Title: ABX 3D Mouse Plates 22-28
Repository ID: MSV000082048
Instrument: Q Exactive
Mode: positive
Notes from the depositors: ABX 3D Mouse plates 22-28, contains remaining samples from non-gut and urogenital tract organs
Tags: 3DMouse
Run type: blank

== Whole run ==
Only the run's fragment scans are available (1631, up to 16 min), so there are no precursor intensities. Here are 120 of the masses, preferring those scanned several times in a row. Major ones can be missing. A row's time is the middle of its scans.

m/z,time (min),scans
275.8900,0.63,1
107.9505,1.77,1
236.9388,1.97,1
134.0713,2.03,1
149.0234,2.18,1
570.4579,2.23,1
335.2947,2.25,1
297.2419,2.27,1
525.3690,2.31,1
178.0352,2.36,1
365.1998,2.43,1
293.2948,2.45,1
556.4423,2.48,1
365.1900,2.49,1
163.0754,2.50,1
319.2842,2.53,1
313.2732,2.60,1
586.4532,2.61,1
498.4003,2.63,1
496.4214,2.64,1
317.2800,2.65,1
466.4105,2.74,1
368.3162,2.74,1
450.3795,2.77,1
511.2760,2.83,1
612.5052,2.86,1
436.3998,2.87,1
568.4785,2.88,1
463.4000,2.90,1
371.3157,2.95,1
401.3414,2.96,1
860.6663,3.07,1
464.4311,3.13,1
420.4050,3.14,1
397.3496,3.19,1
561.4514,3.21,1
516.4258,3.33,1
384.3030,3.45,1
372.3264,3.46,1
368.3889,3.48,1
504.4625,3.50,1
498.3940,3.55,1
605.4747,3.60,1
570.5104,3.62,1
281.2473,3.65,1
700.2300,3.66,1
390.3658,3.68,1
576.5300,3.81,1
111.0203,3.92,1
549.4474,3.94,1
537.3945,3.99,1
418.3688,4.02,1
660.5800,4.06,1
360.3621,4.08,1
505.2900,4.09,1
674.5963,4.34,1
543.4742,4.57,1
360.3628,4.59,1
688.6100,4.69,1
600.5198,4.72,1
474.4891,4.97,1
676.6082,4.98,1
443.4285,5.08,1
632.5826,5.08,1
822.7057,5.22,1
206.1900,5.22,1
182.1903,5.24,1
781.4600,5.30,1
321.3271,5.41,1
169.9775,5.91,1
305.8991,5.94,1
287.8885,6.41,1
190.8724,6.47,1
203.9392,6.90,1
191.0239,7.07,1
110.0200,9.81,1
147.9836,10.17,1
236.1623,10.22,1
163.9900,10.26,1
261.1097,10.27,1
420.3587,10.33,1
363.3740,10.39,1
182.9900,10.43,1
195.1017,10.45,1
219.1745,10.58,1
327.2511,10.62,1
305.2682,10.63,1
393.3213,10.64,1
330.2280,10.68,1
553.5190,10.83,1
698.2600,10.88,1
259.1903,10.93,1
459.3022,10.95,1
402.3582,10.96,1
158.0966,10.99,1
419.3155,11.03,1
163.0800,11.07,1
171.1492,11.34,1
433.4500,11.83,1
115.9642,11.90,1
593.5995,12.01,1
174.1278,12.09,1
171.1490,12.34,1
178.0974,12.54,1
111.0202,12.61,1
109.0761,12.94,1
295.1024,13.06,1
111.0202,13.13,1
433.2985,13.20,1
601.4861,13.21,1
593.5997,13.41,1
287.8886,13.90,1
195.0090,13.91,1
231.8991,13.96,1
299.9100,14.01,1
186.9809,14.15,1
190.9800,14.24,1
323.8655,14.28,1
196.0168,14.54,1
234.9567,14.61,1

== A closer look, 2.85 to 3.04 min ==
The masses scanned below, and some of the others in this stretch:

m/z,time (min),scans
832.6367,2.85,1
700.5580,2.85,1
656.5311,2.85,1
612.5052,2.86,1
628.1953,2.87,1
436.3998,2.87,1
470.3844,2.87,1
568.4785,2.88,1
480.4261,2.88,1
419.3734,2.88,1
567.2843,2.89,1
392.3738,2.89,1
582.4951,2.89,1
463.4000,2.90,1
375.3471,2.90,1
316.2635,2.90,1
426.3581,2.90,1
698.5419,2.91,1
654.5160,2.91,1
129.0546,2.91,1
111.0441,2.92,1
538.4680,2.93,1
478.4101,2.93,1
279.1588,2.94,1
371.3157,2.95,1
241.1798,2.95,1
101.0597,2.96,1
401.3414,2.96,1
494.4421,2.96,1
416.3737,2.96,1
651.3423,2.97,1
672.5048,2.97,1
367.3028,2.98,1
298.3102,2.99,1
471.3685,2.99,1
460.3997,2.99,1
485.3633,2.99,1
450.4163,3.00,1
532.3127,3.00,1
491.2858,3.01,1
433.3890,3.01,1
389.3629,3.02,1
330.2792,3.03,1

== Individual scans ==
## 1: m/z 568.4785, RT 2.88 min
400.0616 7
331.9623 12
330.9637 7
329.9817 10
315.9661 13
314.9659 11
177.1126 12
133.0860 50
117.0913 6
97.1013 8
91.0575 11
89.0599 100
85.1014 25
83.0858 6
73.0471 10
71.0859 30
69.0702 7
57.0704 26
[M+NH4]+ of C30H62O8; a weak lead is CCCCCCCCCCCCCCCCOCCOCCOCCOCCOCCOCCOCCO or something close to it. Confidence 0.62. Class: Organooxygen compounds.
Assigned peaks:
  57.0704 C4H9+
  69.0702 C5H9+
  71.0859 C5H11+
  83.0858 C6H11+
  85.1014 C6H13+
  97.1013 C7H13+
  117.0913 C6H13O2+

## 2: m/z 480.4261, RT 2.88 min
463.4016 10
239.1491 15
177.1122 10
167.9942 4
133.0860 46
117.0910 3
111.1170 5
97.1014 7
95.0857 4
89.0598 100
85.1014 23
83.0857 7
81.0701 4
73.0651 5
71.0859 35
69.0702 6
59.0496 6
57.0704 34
C26H58NO6+; most likely C26H54O6 as [M+NH4]+. No structure assigned. Confidence 0.99. Class: Organooxygen compounds.
Assigned peaks:
  57.0704 C4H9+
  59.0496 C3H7O+
  69.0702 C5H9+
  71.0859 C5H11+
  73.0651 C4H9O+
  81.0701 C6H9+
  83.0857 C6H11+
  85.1014 C6H13+
  95.0857 C7H11+
  97.1014 C7H13+
  111.1170 C8H15+
  239.1491 C10H23O6+
  463.4016 C26H55O6+ (loss of NH3)
Candidates for C26H54O6 [M+NH4]+, with the chance of each:
  2-[2-[2-[2-(2-hexadecoxyethoxy)ethoxy]ethoxy]ethoxy]ethanol, CCCCCCCCCCCCCCCCOCCOCCOCCOCCOCCO 48%
  other 52%

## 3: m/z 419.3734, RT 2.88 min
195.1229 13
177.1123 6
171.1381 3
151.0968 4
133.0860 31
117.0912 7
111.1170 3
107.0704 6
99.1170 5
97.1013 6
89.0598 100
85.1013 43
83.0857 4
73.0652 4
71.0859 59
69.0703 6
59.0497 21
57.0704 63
C24H51O5+; most likely C24H50O5 as [M+H]+. No structure assigned. Confidence 0.98. Class: Organooxygen compounds.
Assigned peaks:
  57.0704 C4H9+
  59.0497 C3H7O+
  69.0703 C5H9+
  71.0859 C5H11+
  83.0857 C6H11+
  85.1013 C6H13+
  97.1013 C7H13+
  99.1170 C7H15+
  107.0704 C4H11O3+
  117.0912 C6H13O2+
  151.0968 C6H15O4+
  195.1229 C8H19O5+
Candidates for C24H50O5 [M+H]+, with the chance of each:
  2-[2-[2-(2-hexadecoxyethoxy)ethoxy]ethoxy]ethanol, CCCCCCCCCCCCCCCCOCCOCCOCCOCCO 49%
  other 51%

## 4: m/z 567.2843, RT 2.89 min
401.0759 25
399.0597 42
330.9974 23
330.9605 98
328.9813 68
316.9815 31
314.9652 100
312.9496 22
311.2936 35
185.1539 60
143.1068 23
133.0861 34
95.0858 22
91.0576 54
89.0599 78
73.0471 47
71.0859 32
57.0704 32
Fragments with one fitting formula: 143.1068 C8H15O2+, 133.0861 C6H13O3+, 95.0858 C7H11+, 89.0599 C4H9O2+, 71.0859 C5H11+, 57.0704 C4H9+. No formula scored well. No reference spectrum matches.

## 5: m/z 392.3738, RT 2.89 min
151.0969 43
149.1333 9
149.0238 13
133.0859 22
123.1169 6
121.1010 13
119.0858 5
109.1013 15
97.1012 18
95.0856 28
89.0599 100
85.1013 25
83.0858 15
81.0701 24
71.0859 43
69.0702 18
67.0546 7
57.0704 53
C22H50NO4+; most likely C22H46O4 as [M+NH4]+. No structure assigned. Confidence 0.92. Class: Organooxygen compounds.
Assigned peaks:
  57.0704 C4H9+
  67.0546 C5H7+
  69.0702 C5H9+
  71.0859 C5H11+
  81.0701 C6H9+
  83.0858 C6H11+
  85.1013 C6H13+
  95.0856 C7H11+
  97.1012 C7H13+
  109.1013 C8H13+
  119.0858 C9H11+
  121.1010 C9H13+
  123.1169 C9H15+
  149.1333 C11H17+
  151.0969 C6H15O4+
Candidates for C22H46O4 [M+NH4]+, with the chance of each:
  2-[2-(2-hexadecoxyethoxy)ethoxy]ethanol, CCCCCCCCCCCCCCCCOCCOCCOCCO 53%
  other 47%

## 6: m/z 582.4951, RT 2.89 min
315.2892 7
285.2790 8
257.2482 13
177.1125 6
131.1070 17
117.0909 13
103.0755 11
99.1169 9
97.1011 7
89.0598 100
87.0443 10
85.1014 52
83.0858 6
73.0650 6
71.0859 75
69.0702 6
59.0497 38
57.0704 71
C31H68NO8+; most likely C31H64O8 as [M+NH4]+. No structure assigned. Confidence 0.98. Class: Organooxygen compounds.
Assigned peaks:
  57.0704 C4H9+
  59.0497 C3H7O+
  69.0702 C5H9+
  71.0859 C5H11+
  73.0650 C4H9O+
  83.0858 C6H11+
  85.1014 C6H13+
  87.0443 C4H7O2+
  97.1011 C7H13+
  99.1169 C7H15+
  103.0755 C5H11O2+
  117.0909 C6H13O2+
  131.1070 C7H15O2+
  257.2482 C16H33O2+
  285.2790 C18H37O2+
  315.2892 C19H39O3+
Candidates for C31H64O8 [M+NH4]+, with the chance of each:
  CCCCCCCCCCCCOCC(C)OCC(C)OCC(C)OCC(C)OCC(C)OCCOCCO 9%
  CCCCCCCCCCCCCOCC(C)OCC(C)OCC(C)OCC(C)OCCOCCOCCO 4%
  other 87%

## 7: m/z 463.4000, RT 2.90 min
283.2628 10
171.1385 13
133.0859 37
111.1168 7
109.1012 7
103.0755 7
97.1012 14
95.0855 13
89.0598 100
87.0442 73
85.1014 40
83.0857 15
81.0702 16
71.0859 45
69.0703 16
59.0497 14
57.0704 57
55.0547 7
Elutes with scan 2, and the two masses fit one molecule, C26H54O6, as [M+NH4]+ there and [M+H]+ here. [M+H]+ of C26H54O6; a weak lead is 2-[2-[2-[2-(2-hexadecoxyethoxy)ethoxy]ethoxy]ethoxy]ethanol, CCCCCCCCCCCCCCCCOCCOCCOCCOCCOCCO or something close to it. Confidence 0.51.
Assigned peaks:
  55.0547 C4H7+
  57.0704 C4H9+
  59.0497 C3H7O+
  69.0703 C5H9+
  71.0859 C5H11+
  81.0702 C6H9+
  83.0857 C6H11+
  85.1014 C6H13+
  87.0442 C4H7O2+
  95.0855 C7H11+
  97.1012 C7H13+
  103.0755 C5H11O2+
  109.1012 C8H13+
  111.1168 C8H15+
  171.1385 C10H19O2+
Candidates for C26H54O6 [M+H]+, with the chance of each:
  2-[2-[2-[2-(2-hexadecoxyethoxy)ethoxy]ethoxy]ethoxy]ethanol, CCCCCCCCCCCCCCCCOCCOCCOCCOCCOCCO 38%
  other 62%

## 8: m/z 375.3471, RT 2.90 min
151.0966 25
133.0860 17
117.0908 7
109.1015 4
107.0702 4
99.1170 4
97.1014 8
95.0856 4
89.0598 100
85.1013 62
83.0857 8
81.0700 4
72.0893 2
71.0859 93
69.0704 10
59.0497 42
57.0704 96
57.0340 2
Elutes with scan 5, and together they fit one molecule, C22H46O4, as [M+NH4]+ there and [M+H]+ here. So this ion is probably C22H47O4+.
Assigned peaks:
  57.0704 C4H9+
  59.0497 C3H7O+
  69.0704 C5H9+
  71.0859 C5H11+
  83.0857 C6H11+
  85.1013 C6H13+
  95.0856 C7H11+
  97.1014 C7H13+
  99.1170 C7H15+
  107.0702 C4H11O3+
  117.0908 C6H13O2+
  151.0966 C6H15O4+
Candidates for C22H46O4 [M+H]+, with the chance of each:
  2-[2-[2-(11-methyldodecoxy)propoxy]propoxy]propan-1-ol, CC(C)CCCCCCCCCCOC(C)COC(C)COC(C)CO 9%
  CCCCCCCCCCCCCOCC(C)OCC(C)OCC(C)O (in silico) 7%
  other 84%

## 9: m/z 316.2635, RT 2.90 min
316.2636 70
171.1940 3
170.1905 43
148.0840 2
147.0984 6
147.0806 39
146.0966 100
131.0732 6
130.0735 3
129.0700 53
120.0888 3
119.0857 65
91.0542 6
Ion formula probably C21H34NO+. Confidence 0.78.
Assigned peaks:
  91.0542 C7H7+
  119.0857 C9H11+ (loss of C12H23NO)
  129.0700 C10H9+ (loss of C11H25NO)
  146.0966 C10H12N+ (loss of C11H22O)
  147.0806 C10H11O+ (loss of C11H23N)
  170.1905 C11H24N+ (loss of C10H10O)
  316.2636 precursor

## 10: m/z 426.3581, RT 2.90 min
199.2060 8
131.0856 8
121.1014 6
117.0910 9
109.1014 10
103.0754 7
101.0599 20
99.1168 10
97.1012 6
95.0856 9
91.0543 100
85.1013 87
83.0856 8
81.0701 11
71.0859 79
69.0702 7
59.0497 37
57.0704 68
Level 4: C25H48NO4+.
Assigned peaks:
  57.0704 C4H9+
  59.0497 C3H7O+
  69.0702 C5H9+
  71.0859 C5H11+
  81.0701 C6H9+
  83.0856 C6H11+
  85.1013 C6H13+
  91.0543 C7H7+
  95.0856 C7H11+
  97.1012 C7H13+
  99.1168 C7H15+
  101.0599 C5H9O2+
  103.0754 C5H11O2+
  109.1014 C8H13+
  117.0910 C6H13O2+
  121.1014 C9H13+
  131.0856 C10H11+
  199.2060 C13H27O+

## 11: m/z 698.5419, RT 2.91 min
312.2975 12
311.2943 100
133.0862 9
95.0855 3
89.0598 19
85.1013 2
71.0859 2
Likely CCCCCCCCCCCCCCCCCC(=O)OCCOCCOCCOCCOCCOCCOCCOCCOCCO or a close isomer (C36H72O11, [M+NH4]+). Confidence 0.74. Class: Fatty Acyls.
Assigned peaks:
  89.0598 C4H9O2+
  133.0862 C6H13O3+
  311.2943 C20H39O2+

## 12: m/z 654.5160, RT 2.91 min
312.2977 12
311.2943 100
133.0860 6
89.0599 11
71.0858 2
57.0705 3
Likely CCCCCCCCCCCCCCCCCC(=O)OCCOCCOCCOCCOCCOCCOCCOCCO or a close isomer (C34H68O10, [M+NH4]+). Confidence 0.74.
Assigned peaks:
  311.2943 C20H39O2+

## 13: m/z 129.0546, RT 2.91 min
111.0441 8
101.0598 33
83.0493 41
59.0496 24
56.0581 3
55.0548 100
Composition C6H9O3+; not identified further. Confidence 1.00. Class: Lactones.
Assigned peaks:
  55.0548 C4H7+ (loss of C2H2O3)
  59.0496 C3H7O+ (loss of C3H2O2)
  83.0493 C5H7O+ (loss of CH2O2)
  101.0598 C5H9O2+ (loss of CO)
  111.0441 C6H7O2+ (loss of H2O)

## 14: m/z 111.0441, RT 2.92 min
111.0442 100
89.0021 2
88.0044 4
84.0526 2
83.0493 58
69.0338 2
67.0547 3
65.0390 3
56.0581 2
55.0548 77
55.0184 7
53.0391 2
Composition C6H7O2+; not identified further. Confidence 1.00.
Assigned peaks:
  55.0184 C3H3O+ (loss of C3H4O)
  55.0548 C4H7+ (loss of C2O2)
  67.0547 C5H7+ (loss of CO2)
  83.0493 C5H7O+ (loss of CO)
  111.0442 precursor

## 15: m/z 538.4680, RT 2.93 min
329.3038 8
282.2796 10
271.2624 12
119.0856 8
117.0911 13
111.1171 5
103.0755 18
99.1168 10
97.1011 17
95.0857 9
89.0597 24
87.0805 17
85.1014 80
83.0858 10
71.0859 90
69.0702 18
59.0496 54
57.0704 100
[M+NH4]+ of C29H60O7; a weak lead is CCCCCCCCCCCCCOCC(C)OCC(C)OCC(C)OCC(C)OCCOCCO or something close to it. Confidence 0.51. Class: Organooxygen compounds.
Assigned peaks:
  57.0704 C4H9+
  59.0496 C3H7O+
  69.0702 C5H9+
  71.0859 C5H11+
  83.0858 C6H11+
  85.1014 C6H13+
  87.0805 C5H11O+
  95.0857 C7H11+
  97.1011 C7H13+
  99.1168 C7H15+
  103.0755 C5H11O2+
  111.1171 C8H15+
  117.0911 C6H13O2+
  119.0856 C9H11+
  271.2624 C17H35O2+
  282.2796 C18H36NO+

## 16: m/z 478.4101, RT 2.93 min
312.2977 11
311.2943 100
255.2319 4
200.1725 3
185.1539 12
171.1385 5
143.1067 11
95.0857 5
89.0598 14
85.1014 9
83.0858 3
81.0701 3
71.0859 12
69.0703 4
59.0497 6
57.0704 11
C26H56NO6+; most likely C26H52O6 as [M+NH4]+. No structure assigned. Much of the strong signal is not assigned to this ion.

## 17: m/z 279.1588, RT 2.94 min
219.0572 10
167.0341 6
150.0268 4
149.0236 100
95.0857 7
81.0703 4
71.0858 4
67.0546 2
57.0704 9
[M+H]+ of C16H22O4; a weak lead is Dibutyl phthalate, CCCCOC(=O)c1ccccc1C(=O)OCCCC or something close to it. Confidence 0.66. Class: Benzene and substituted derivatives.
Assigned peaks:
  57.0704 C4H9+
  95.0857 C7H11+ (loss of C9H12O4)
  149.0236 C8H5O3+ (loss of C8H18O)
  167.0341 C8H7O4+ (loss of C8H16)

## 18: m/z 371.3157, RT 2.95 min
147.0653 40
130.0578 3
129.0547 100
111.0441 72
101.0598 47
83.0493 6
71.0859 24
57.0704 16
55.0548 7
Putatively Di(2-ethylhexyl) adipate (C22H42O4, [M+H]+): C(CCC(=O)OCC(CC)CCCC)CC(=O)OCC(CC)CCCC.
Assigned peaks:
  55.0548 C4H7+
  57.0704 C4H9+
  71.0859 C5H11+
  83.0493 C5H7O+
  101.0598 C5H9O2+
  111.0441 C6H7O2+
  129.0547 C6H9O3+
  147.0653 C6H11O4+

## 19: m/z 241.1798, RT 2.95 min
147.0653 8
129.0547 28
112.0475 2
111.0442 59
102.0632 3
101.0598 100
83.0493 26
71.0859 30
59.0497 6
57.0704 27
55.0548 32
Composition C14H25O3+; not identified further. Confidence 0.99.
Assigned peaks:
  55.0548 C4H7+ (loss of C10H18O3)
  57.0704 C4H9+ (loss of C10H16O3)
  59.0497 C3H7O+ (loss of C11H18O2)
  71.0859 C5H11+ (loss of C9H14O3)
  83.0493 C5H7O+ (loss of C9H18O2)
  101.0598 C5H9O2+ (loss of C9H16O)
  111.0442 C6H7O2+ (loss of C8H18O)
  129.0547 C6H9O3+ (loss of C8H16)

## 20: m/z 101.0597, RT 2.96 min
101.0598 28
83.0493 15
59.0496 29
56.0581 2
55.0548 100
Composition C5H9O2+; not identified further. Confidence 1.00. Class: Lactones. Possibly formed in the source.
Assigned peaks:
  55.0548 C4H7+ (loss of CH2O2)
  59.0496 C3H7O+ (loss of C2H2O)
  83.0493 C5H7O+ (loss of H2O)
  101.0598 precursor

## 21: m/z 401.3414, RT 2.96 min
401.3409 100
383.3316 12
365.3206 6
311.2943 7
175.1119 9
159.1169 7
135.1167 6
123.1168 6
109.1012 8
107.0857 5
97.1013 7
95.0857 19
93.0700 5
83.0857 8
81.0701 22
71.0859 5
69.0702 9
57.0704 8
Likely 7-Oxocholesterol, CC(C)CCCC(C)C1CCC2C3C(=O)C=C4CC(O)CCC4(C)C3CCC12C or a close isomer (C27H44O2, [M+H]+). Confidence 0.76. Class: Steroids and steroid derivatives.
Assigned peaks:
  57.0704 C4H9+
  69.0702 C5H9+
  71.0859 C5H11+
  81.0701 C6H9+
  83.0857 C6H11+
  93.0700 C7H9+
  95.0857 C7H11+
  97.1013 C7H13+
  107.0857 C8H11+
  109.1012 C8H13+
  123.1168 C9H15+
  135.1167 C10H15+
  159.1169 C12H15+
  175.1119 C12H15O+
  311.2943 C20H39O2+ (loss of C7H6)
  365.3206 C27H41+ (loss of 2 H2O)
  383.3316 C27H43O+ (loss of H2O)
  401.3409 precursor
Candidates for C27H44O2 [M+H]+, with the chance of each:
  7-Oxocholesterol, CC(C)CCCC(C)C1CCC2C3C(=O)C=C4CC(O)CCC4(C)C3CCC12C 35%
  CC(C)CCCC(C)C1CCC2C3C(=O)C4OC45CCCCC5(C)C3CCC12C 6%
  CC(C)CCCC(C)C1CCC2C3C(C=O)=C4CC(O)CCC4(C)C3CCC12C 4%
  CC(C)CCCC(C)C1CCC2C3C(=O)C=C4CCCC(O)C4(C)C3CCC12C 4%
  CC(C)CCCC(C)C1CCC2C3=C(CCC21C)C1(C)CCC(O)CC1C(=O)C3 (in silico) 3%
  other 48%

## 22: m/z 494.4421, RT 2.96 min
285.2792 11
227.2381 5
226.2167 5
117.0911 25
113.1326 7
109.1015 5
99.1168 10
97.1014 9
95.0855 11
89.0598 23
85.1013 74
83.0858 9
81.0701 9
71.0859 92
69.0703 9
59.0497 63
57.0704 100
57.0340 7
C27H60NO6+; most likely C27H56O6 as [M+NH4]+. No structure assigned. Confidence 0.98. Class: Organooxygen compounds.
Assigned peaks:
  57.0340 C3H5O+
  57.0704 C4H9+
  59.0497 C3H7O+
  69.0703 C5H9+
  71.0859 C5H11+
  81.0701 C6H9+
  83.0858 C6H11+
  85.1013 C6H13+
  95.0855 C7H11+
  97.1014 C7H13+
  99.1168 C7H15+
  109.1015 C8H13+
  113.1326 C8H17+
  117.0911 C6H13O2+
  226.2167 C14H28NO+
  227.2381 C15H31O+
Candidates for C27H56O6 [M+NH4]+, with the chance of each:
  CCCCCCCCCCCCOCC(C)OCC(C)OCC(C)OCC(C)OCC(C)O (in silico) 19%
  CCCCCCCCCCCCOC(C)COC(C)COC(C)COC(C)COC(C)CO 12%
  other 69%

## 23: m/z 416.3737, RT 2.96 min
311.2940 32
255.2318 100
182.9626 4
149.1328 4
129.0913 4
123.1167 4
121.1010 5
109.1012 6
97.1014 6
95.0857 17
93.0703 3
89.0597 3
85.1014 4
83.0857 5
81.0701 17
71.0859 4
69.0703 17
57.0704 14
C24H50NO4+; most likely C24H46O4 as [M+NH4]+. No structure assigned. Confidence 0.91.
Assigned peaks:
  57.0704 C4H9+
  69.0703 C5H9+
  71.0859 C5H11+
  81.0701 C6H9+
  83.0857 C6H11+
  95.0857 C7H11+
  97.1014 C7H13+
  109.1012 C8H13+
  121.1010 C9H13+
  129.0913 C7H13O2+
  149.1328 C11H17+
  255.2318 C16H31O2+ (loss of C8H19NO2)
  311.2940 C20H39O2+ (loss of C4H11NO2)
Candidates for C24H46O4 [M+NH4]+, with the chance of each:
  Dilauroyl peroxide, CCCCCCCCCCCC(=O)OOC(=O)CCCCCCCCCCC 36%
  other 64%

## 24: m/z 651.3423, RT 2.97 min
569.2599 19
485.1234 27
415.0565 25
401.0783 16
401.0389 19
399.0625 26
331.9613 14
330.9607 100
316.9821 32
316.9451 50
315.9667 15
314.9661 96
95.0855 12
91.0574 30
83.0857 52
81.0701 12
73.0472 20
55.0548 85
Fragments with one fitting formula: 95.0855 C7H11+, 83.0857 C6H11+, 81.0701 C6H9+, 55.0548 C4H7+. No formula scored well. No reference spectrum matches.

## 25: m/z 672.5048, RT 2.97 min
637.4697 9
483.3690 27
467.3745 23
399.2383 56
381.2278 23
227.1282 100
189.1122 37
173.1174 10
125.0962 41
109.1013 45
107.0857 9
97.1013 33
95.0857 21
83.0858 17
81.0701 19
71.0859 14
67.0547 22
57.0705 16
Ion formula probably C37H70NO9+.
Assigned peaks:
  57.0705 C4H9+
  67.0547 C5H7+
  71.0859 C5H11+
  81.0701 C6H9+
  83.0858 C6H11+
  95.0857 C7H11+
  97.1013 C7H13+
  107.0857 C8H11+
  109.1013 C8H13+
  125.0962 C8H13O+
  173.1174 C9H17O3+
  189.1122 C9H17O4+
  227.1282 C12H19O4+
  399.2383 C21H35O7+
  467.3745 C28H51O5+
  483.3690 C28H51O6+ (loss of C9H19NO3)
  637.4697 C37H65O8+ (loss of H2O + NH3)

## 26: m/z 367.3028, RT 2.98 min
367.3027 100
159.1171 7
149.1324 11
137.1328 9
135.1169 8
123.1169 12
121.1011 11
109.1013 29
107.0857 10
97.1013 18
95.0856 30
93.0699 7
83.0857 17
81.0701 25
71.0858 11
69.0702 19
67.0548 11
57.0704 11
Fragments with one fitting formula: 159.1171 C12H15+, 149.1324 C11H17+, 137.1328 C10H17+, 135.1169 C10H15+, 123.1169 C9H15+, 121.1011 C9H13+, 109.1013 C8H13+, 107.0857 C8H11+, 97.1013 C7H13+, 95.0856 C7H11+, 93.0699 C7H9+, 83.0857 C6H11+, 81.0701 C6H9+, 71.0858 C5H11+, 69.0702 C5H9+, 67.0548 C5H7+, 57.0704 C4H9+. Ranked ion formulas (unconfirmed): C23H43OS+ 0.50. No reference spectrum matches.

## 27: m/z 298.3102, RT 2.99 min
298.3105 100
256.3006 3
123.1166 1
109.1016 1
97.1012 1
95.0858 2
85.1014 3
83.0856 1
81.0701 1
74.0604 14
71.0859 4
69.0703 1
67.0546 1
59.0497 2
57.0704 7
C19H40NO+; most likely C19H39NO as [M+H]+. No structure assigned. Confidence 0.94.
Assigned peaks:
  57.0704 C4H9+
  59.0497 C3H7O+
  67.0546 C5H7+
  69.0703 C5H9+
  71.0859 C5H11+
  74.0604 C3H8NO+
  81.0701 C6H9+
  83.0856 C6H11+
  85.1014 C6H13+
  95.0858 C7H11+
  97.1012 C7H13+
  109.1016 C8H13+
  123.1166 C9H15+
  256.3006 C17H38N+ (loss of C2H2O)
  298.3105 precursor
Candidates for C19H39NO [M+H]+, with the chance of each:
  N-hexadecyl-N-methylacetamide, CCCCCCCCCCCCCCCCN(C)C(C)=O 18%
  other 82%

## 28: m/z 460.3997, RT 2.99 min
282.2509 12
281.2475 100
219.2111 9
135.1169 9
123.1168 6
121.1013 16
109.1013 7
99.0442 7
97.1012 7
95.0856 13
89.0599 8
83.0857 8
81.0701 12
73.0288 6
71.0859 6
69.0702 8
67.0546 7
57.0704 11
Composition C26H54NO5+; not identified further. This ion alone may not settle the call. Much of the strong signal is not assigned to this ion.

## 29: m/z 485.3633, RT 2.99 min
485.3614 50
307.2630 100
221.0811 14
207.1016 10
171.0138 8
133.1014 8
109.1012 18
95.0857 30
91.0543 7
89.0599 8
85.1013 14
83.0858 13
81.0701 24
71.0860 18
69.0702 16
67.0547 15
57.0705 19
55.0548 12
Ion formula probably C31H49O4+. Confidence 0.83.
Assigned peaks:
  55.0548 C4H7+
  57.0705 C4H9+
  67.0547 C5H7+
  69.0702 C5H9+
  71.0860 C5H11+
  81.0701 C6H9+
  83.0858 C6H11+
  85.1013 C6H13+
  91.0543 C7H7+
  95.0857 C7H11+
  109.1012 C8H13+
  133.1014 C10H13+
  207.1016 C12H15O3+
  221.0811 C12H13O4+
  307.2630 C20H35O2+ (loss of C11H14O2)
  485.3614 precursor

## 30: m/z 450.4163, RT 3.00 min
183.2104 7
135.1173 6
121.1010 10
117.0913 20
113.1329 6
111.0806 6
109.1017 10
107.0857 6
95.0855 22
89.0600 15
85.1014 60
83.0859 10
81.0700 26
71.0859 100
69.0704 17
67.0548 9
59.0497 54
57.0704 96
C25H56NO5+; most likely C25H52O5 as [M+NH4]+. No structure assigned. Confidence 0.89.
Assigned peaks:
  57.0704 C4H9+
  59.0497 C3H7O+
  67.0548 C5H7+
  69.0704 C5H9+
  71.0859 C5H11+
  81.0700 C6H9+
  83.0859 C6H11+
  85.1014 C6H13+
  95.0855 C7H11+
  107.0857 C8H11+
  109.1017 C8H13+
  111.0806 C7H11O+
  113.1329 C8H17+
  117.0913 C6H13O2+
  121.1010 C9H13+
  135.1173 C10H15+
  183.2104 C13H27+
Candidates for C25H52O5 [M+NH4]+, with the chance of each:
  CCCCCCCCCCCCCOCC(C)OCC(C)OCC(C)OCC(C)O (in silico) 19%
  other 81%

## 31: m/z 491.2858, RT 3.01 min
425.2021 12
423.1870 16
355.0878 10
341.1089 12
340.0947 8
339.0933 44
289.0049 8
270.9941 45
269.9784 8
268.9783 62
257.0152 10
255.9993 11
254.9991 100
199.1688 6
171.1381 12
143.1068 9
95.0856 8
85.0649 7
Fragments with one fitting formula: 171.1381 C10H19O2+, 143.1068 C8H15O2+, 95.0856 C7H11+, 85.0649 C5H9O+. No formula scored well. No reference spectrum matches.

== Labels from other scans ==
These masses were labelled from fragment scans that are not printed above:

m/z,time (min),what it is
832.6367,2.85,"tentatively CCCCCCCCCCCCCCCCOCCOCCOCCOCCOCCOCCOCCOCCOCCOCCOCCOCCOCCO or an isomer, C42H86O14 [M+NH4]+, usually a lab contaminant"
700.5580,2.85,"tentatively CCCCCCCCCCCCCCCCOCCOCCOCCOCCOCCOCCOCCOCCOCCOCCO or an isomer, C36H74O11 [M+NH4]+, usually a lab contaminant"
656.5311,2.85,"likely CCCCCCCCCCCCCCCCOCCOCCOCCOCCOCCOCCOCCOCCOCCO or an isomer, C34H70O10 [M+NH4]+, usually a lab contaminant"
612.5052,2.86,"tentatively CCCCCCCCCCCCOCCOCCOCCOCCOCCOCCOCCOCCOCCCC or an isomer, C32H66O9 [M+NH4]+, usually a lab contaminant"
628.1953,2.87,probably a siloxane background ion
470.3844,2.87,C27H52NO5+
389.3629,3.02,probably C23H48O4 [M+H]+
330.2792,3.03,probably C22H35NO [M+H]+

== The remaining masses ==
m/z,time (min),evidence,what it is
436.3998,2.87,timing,probably [M+NH4]+ of the molecule that gives 419.3734 (C24H50O5)
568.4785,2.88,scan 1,"tentatively CCCCCCCCCCCCCCCCOCCOCCOCCOCCOCCOCCOCCO or an isomer, C30H62O8 [M+NH4]+, usually a lab contaminant"
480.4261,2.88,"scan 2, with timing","probably [M+NH4]+ of the molecule that gives 463.4000 (C26H54O6), usually a lab contaminant"
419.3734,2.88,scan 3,probably C24H50O5 [M+H]+
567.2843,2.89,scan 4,unknown
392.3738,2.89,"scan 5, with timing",probably [M+NH4]+ of the molecule that gives 375.3471 (C22H46O4)
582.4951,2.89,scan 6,probably C31H64O8 [M+NH4]+
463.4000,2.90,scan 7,"tentatively 2-[2-[2-[2-(2-hexadecoxyethoxy)ethoxy]ethoxy]ethoxy]ethanol or an isomer, C26H54O6 [M+H]+, usually a lab contaminant"
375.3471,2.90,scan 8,probably C22H46O4 [M+H]+
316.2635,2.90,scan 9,tentatively C21H34NO+
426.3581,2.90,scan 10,C25H48NO4+
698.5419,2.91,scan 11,"likely CCCCCCCCCCCCCCCCCC(=O)OCCOCCOCCOCCOCCOCCOCCOCCOCCO or an isomer, C36H72O11 [M+NH4]+, usually a lab contaminant"
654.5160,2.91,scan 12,"likely CCCCCCCCCCCCCCCCCC(=O)OCCOCCOCCOCCOCCOCCOCCOCCO or an isomer, C34H68O10 [M+NH4]+, usually a lab contaminant"
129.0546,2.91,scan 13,C6H9O3+
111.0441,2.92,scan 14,C6H7O2+
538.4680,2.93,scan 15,"tentatively CCCCCCCCCCCCCOCC(C)OCC(C)OCC(C)OCC(C)OCCOCCO or an isomer, C29H60O7 [M+NH4]+, usually a lab contaminant"
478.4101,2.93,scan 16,probably C26H52O6 [M+NH4]+ (the spectrum may be mixed)
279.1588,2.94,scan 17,"tentatively Dibutyl phthalate or an isomer, C16H22O4 [M+H]+, usually a lab contaminant"
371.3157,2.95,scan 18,"putatively Di(2-ethylhexyl) adipate, C22H42O4 [M+H]+, usually a lab contaminant"
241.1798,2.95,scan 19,C14H25O3+
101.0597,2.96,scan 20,C5H9O2+
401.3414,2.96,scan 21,"likely 7-Oxocholesterol or an isomer, C27H44O2 [M+H]+"
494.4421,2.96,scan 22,probably C27H56O6 [M+NH4]+
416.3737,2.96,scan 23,probably C24H46O4 [M+NH4]+
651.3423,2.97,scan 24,unknown
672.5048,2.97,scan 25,tentatively C37H70NO9+
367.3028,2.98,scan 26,unknown
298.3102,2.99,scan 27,probably C19H39NO [M+H]+
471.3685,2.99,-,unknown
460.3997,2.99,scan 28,probably C26H54NO5+ (the spectrum may be mixed)
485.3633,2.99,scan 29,tentatively C31H49O4+
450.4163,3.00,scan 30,probably C25H52O5 [M+NH4]+
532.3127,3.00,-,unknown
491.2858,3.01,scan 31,unknown
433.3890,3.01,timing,probably [M+H]+ of the molecule that gives 450.4163 (C25H52O5)

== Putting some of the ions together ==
- At 2.88 min, 2 masses probably come from one molecule, C24H50O5: 419.3734 [M+H]+ and 436.3998 [M+NH4]+.
- At 2.90 min, 2 masses probably come from one molecule, tentatively 2-[2-[2-[2-(2-hexadecoxyethoxy)ethoxy]ethoxy]ethoxy]ethanol or an isomer (C26H54O6), usually a lab contaminant: 463.4000 [M+H]+ and 480.4261 [M+NH4]+.
- At 2.90 min, 2 masses probably come from one molecule, C22H46O4: 375.3471 [M+H]+ and 392.3738 [M+NH4]+.
- At 3.00 min, 2 masses probably come from one molecule, C25H52O5: 450.4163 [M+NH4]+ and 433.3890 [M+H]+.